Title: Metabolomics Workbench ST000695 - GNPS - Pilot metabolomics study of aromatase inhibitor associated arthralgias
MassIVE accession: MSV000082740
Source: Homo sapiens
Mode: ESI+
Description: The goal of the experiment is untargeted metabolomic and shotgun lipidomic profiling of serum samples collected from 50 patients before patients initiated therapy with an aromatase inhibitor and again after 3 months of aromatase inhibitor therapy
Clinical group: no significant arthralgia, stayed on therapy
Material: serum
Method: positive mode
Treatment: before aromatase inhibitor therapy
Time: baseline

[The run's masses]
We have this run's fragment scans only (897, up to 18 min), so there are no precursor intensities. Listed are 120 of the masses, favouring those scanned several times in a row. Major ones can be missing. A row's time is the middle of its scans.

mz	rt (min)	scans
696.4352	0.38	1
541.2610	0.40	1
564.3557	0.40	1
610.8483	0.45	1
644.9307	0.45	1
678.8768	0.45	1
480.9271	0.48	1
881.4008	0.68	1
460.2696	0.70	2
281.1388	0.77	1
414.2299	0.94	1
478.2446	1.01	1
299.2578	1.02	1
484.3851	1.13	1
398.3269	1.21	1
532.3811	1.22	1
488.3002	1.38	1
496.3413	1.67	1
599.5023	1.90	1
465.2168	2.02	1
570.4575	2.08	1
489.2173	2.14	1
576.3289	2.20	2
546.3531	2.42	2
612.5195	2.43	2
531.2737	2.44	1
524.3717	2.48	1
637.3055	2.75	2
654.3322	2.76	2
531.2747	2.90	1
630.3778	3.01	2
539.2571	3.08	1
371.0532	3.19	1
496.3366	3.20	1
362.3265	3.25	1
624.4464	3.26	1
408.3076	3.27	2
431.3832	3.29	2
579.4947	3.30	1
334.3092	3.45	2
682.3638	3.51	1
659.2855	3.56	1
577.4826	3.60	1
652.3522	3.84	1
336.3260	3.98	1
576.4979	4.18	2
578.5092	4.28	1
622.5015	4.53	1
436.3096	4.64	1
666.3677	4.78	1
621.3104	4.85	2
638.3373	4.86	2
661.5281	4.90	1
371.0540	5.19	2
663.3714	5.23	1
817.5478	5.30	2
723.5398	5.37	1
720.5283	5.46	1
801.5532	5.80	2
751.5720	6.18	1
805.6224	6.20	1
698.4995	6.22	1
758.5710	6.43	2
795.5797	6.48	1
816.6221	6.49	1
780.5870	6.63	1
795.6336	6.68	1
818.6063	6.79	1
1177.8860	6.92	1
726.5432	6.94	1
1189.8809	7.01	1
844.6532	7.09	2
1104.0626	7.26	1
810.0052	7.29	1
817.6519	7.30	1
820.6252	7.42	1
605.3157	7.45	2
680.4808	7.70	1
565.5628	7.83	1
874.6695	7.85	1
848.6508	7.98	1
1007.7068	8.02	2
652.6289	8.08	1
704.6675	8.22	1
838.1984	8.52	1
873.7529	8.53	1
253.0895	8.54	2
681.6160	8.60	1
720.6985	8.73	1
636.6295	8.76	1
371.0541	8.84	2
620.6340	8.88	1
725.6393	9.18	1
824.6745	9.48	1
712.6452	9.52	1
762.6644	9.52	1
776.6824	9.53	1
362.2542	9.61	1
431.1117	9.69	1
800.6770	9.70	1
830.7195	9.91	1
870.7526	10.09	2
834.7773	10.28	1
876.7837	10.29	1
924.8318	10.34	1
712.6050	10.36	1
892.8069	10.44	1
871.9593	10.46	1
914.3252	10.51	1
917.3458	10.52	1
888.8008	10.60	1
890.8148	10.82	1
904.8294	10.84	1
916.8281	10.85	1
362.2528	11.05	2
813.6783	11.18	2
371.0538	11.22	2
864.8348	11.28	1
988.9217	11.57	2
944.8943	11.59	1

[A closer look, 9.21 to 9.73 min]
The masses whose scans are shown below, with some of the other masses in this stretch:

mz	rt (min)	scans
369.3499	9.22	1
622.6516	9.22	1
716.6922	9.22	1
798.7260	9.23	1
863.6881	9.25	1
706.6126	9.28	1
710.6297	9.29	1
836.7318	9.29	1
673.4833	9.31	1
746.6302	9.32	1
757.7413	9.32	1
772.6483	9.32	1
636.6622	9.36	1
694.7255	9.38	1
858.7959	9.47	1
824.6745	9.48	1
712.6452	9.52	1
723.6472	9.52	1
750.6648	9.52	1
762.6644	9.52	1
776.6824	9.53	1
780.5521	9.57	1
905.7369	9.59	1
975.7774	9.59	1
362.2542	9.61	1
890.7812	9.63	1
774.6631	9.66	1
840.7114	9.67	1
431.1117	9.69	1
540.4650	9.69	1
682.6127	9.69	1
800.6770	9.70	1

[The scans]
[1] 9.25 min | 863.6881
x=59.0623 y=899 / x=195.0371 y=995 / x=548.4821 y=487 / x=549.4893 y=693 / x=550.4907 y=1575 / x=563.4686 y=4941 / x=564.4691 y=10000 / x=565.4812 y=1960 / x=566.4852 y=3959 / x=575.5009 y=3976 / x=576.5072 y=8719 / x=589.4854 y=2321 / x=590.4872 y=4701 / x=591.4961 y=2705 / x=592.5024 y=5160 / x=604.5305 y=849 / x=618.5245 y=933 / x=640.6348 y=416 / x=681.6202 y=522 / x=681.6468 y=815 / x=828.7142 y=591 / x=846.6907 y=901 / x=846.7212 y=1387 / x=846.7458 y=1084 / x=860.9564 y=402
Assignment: Best ion formula, uncertain: C54H91N2O6+. Another ion of the same compound would help confirm this.
Fragment ions:
681.6468 C42H85N2O4+
681.6202 C46H81O3+
618.5245 C42H68NO2+
604.5305 C38H70NO4+
591.4961 C37H67O5+
590.4872 C37H66O5+•
589.4854 C37H65O5+
565.4812 C35H65O5+
564.4691 C37H60N2O2+•
563.4686 C35H63O5+
549.4893 C35H65O4+
548.4821 C38H62NO+

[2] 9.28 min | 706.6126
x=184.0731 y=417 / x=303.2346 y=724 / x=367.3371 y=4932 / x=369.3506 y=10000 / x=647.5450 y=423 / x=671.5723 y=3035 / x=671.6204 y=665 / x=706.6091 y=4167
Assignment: [M+NH4]+ of CE 20:4;O, C47H76O3.
Fragment ions:
706.6091 C47H80NO3+ (precursor)
647.5450 C44H71O3+ (loss of C3H9N)
369.3506 C27H45+
367.3371 C27H43+

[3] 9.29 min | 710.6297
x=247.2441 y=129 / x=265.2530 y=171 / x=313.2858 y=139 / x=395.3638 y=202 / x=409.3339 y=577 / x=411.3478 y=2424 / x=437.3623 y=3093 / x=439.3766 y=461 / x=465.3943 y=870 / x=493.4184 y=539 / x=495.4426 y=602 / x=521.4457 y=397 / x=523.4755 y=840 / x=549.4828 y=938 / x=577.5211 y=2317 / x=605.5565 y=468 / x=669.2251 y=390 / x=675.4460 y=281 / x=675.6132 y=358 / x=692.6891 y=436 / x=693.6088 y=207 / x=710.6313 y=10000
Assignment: [M+NH4]+ of TG 40:1, C43H80O6 (rule-based lipid annotation). Only the total of carbons and double bonds is known.
Fragment ions:
710.6313 C43H84NO6+ (precursor)
675.6132 C43H81NO4+•
605.5565 C42H71NO+•
577.5211 C37H69O4+
523.4755 C33H63O4+
521.4457 C32H59NO4+•
495.4426 C31H59O4+
465.3943 C29H53O4+
439.3766 C27H51O4+
437.3623 C27H49O4+
411.3478 C25H47O4+
409.3339 C25H45O4+
265.2530 C18H33O+
247.2441 C18H31+

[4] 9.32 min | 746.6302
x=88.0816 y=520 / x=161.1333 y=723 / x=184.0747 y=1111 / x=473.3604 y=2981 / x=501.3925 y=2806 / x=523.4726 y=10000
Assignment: C46H84NO6+; most likely C46H80O6 as [M+NH4]+. No structure assigned. Class: Glycerolipids.
Fragment ions:
523.4726 C33H63O4+
501.3925 C32H53O4+
473.3604 C30H49O4+
184.0747 C12H10NO+
161.1333 C12H17+
Possible structures for C46H80O6 [M+NH4]+ (probability):
CCCCCCCCCCCCCCCC(=O)OCC(COC(=O)CCCCCCCCCCCCC)OC(=O)C(C)c1ccc(CC(C)C)cc1 (in silico) (0.15)
CCCCCCCCCCCCCCCC(=O)OCC(COC(=O)C(C)c1ccc(CC(C)C)cc1)OC(=O)CCCCCCCCCCCCC (in silico) (0.04)
something else (0.81)

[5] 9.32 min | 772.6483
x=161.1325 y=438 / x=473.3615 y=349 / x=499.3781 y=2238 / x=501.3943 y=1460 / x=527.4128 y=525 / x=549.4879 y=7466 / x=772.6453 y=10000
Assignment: Best ion formula, uncertain: C48H86NO6+.
Fragment ions:
772.6453 C48H86NO6+ (precursor)
549.4879 C35H65O4+
527.4128 C34H55O4+
501.3943 C32H53O4+
499.3781 C32H51O4+
473.3615 C30H49O4+
161.1325 C12H17+

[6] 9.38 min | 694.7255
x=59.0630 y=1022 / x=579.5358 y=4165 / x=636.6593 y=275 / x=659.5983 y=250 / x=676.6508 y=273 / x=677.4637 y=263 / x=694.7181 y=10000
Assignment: Reads as inorganic or metal-containing ion.

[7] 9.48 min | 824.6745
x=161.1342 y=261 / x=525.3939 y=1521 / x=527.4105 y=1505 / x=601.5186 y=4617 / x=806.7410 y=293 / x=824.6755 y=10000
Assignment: Best ion formula, uncertain: C52H90NO6+.
Fragment ions:
824.6755 C52H90NO6+ (precursor)
601.5186 C39H69O4+
527.4105 C34H55O4+
525.3939 C34H53O4+

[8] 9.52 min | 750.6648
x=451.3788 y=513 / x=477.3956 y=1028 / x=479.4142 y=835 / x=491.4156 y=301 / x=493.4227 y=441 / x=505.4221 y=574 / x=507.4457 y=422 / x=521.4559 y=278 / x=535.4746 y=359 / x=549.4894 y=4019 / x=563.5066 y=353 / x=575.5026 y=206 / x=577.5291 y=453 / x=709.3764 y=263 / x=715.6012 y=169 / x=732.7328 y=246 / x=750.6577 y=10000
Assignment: Best ion formula, uncertain: C46H88NO6+.
Fragment ions:
750.6577 C46H88NO6+ (precursor)
575.5026 C37H67O4+
563.5066 C36H67O4+
549.4894 C35H65O4+
535.4746 C34H63O4+
521.4559 C33H61O4+
493.4227 C31H57O4+
477.3956 C30H53O4+
451.3788 C28H51O4+

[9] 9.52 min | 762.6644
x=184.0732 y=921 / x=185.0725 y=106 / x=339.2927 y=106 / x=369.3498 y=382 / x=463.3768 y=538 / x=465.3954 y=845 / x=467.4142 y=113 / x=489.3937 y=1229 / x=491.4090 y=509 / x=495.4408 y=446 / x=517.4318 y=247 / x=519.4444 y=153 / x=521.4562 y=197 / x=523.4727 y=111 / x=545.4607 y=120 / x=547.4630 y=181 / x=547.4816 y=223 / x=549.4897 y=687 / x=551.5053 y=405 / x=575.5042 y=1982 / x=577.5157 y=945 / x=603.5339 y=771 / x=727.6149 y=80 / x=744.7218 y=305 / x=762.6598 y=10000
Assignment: triacylglycerol; TG 44:3; C47H84O6; [M+NH4]+. Only the total of carbons and double bonds is known.
Fragment ions:
762.6598 C47H88NO6+ (precursor)
603.5339 C39H71O4+
575.5042 C37H67O4+
551.5053 C35H67O4+
549.4897 C35H65O4+
545.4607 C35H61O4+
523.4727 C33H63O4+
521.4562 C33H61O4+
519.4444 C33H59O4+
495.4408 C31H59O4+
491.4090 C31H55O4+
489.3937 C31H53O4+
465.3954 C29H53O4+
463.3768 C29H51O4+
369.3498 C27H45+

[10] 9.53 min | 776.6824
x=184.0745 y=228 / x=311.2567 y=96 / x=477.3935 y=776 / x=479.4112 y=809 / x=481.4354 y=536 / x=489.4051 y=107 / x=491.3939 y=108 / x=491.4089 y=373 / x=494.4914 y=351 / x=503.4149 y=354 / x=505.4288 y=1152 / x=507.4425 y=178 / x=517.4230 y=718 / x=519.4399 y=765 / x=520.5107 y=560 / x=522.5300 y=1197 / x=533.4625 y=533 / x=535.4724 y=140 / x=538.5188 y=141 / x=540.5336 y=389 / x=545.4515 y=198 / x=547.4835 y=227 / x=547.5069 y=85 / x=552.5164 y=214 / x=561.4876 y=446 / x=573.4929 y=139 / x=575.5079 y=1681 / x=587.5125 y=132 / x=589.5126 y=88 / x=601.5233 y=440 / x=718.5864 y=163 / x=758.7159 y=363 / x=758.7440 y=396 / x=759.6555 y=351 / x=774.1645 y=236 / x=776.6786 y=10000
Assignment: Ion formula C48H90NO6+; adduct and structure open. Class: Glycerolipids.
Fragment ions:
776.6786 C48H90NO6+ (precursor)
759.6555 C48H87O6+ (loss of NH3)
601.5233 C39H69O4+
575.5079 C37H67O4+
561.4876 C36H65O4+
547.5069 C36H67O3+
540.5336 C34H70NO3+
538.5188 C34H68NO3+
535.4724 C34H63O4+
520.5107 C34H66NO2+
519.4399 C33H59O4+
517.4230 C33H57O4+
507.4425 C32H59O4+
505.4288 C32H57O4+
494.4914 C32H64NO2+
491.4089 C31H55O4+
479.4112 C30H55O4+
477.3935 C30H53O4+
311.2567 C19H35O3+

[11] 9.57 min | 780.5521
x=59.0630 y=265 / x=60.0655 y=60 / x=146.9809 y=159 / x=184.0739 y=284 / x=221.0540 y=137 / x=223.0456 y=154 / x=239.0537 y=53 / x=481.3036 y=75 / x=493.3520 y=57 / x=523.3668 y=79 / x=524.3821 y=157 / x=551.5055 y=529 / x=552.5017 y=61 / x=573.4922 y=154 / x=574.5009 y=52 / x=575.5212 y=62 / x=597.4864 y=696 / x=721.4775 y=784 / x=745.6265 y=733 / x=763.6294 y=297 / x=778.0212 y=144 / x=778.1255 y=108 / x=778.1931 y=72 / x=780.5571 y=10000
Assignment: [M+H]+ of PC 36:5, C44H78NO8P.
Fragment ions:
780.5571 C44H79NO8P+ (precursor)
721.4775 C41H70O8P+ (loss of C3H9N)
573.4922 C37H65O4+
552.5017 C34H66NO4+
551.5055 C35H67O4+
184.0739 C5H15NO4P+

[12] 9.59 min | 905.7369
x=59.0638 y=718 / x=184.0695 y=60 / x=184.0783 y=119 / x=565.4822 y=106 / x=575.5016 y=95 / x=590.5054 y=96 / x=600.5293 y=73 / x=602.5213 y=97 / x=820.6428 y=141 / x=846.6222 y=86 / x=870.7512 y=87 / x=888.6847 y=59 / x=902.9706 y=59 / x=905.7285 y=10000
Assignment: Best ion formula, uncertain: C57H97N2O6+. Another ion of the same compound would help confirm this.

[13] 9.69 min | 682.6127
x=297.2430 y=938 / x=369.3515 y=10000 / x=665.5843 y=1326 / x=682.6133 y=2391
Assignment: [M+NH4]+ of CE 18:2;O, C45H76O3.
Fragment ions:
682.6133 C45H80NO3+ (precursor)
665.5843 C45H77O3+ (loss of NH3)
369.3515 C27H45+
297.2430 C18H33O3+

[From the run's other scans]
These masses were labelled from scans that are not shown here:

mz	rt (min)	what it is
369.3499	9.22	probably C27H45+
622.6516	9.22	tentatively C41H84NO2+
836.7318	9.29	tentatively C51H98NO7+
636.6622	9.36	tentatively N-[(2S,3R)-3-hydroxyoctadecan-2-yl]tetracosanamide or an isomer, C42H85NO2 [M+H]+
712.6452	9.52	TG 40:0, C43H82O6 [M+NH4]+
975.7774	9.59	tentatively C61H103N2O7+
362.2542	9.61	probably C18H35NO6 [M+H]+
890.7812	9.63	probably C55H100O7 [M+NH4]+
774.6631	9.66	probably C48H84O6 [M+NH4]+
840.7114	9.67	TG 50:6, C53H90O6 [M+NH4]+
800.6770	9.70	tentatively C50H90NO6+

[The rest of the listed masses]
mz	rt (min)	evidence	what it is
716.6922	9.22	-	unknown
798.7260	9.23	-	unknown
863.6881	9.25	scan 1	tentatively C54H91N2O6+
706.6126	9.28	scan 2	CE 20:4;O, C47H76O3 [M+NH4]+
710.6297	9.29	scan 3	TG 40:1, C43H80O6 [M+NH4]+
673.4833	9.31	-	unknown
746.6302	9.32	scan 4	probably C46H80O6 [M+NH4]+
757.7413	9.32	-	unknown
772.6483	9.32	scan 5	tentatively C48H86NO6+
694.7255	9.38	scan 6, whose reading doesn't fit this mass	unknown
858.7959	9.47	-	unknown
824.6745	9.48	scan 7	tentatively C52H90NO6+
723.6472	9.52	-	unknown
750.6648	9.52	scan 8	tentatively C46H88NO6+
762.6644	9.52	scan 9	TG 44:3, C47H84O6 [M+NH4]+
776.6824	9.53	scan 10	C48H90NO6+
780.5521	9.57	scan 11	PC 36:5, C44H78NO8P [M+H]+
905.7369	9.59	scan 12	tentatively C57H97N2O6+
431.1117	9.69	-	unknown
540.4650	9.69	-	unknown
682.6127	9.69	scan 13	CE 18:2;O, C45H76O3 [M+NH4]+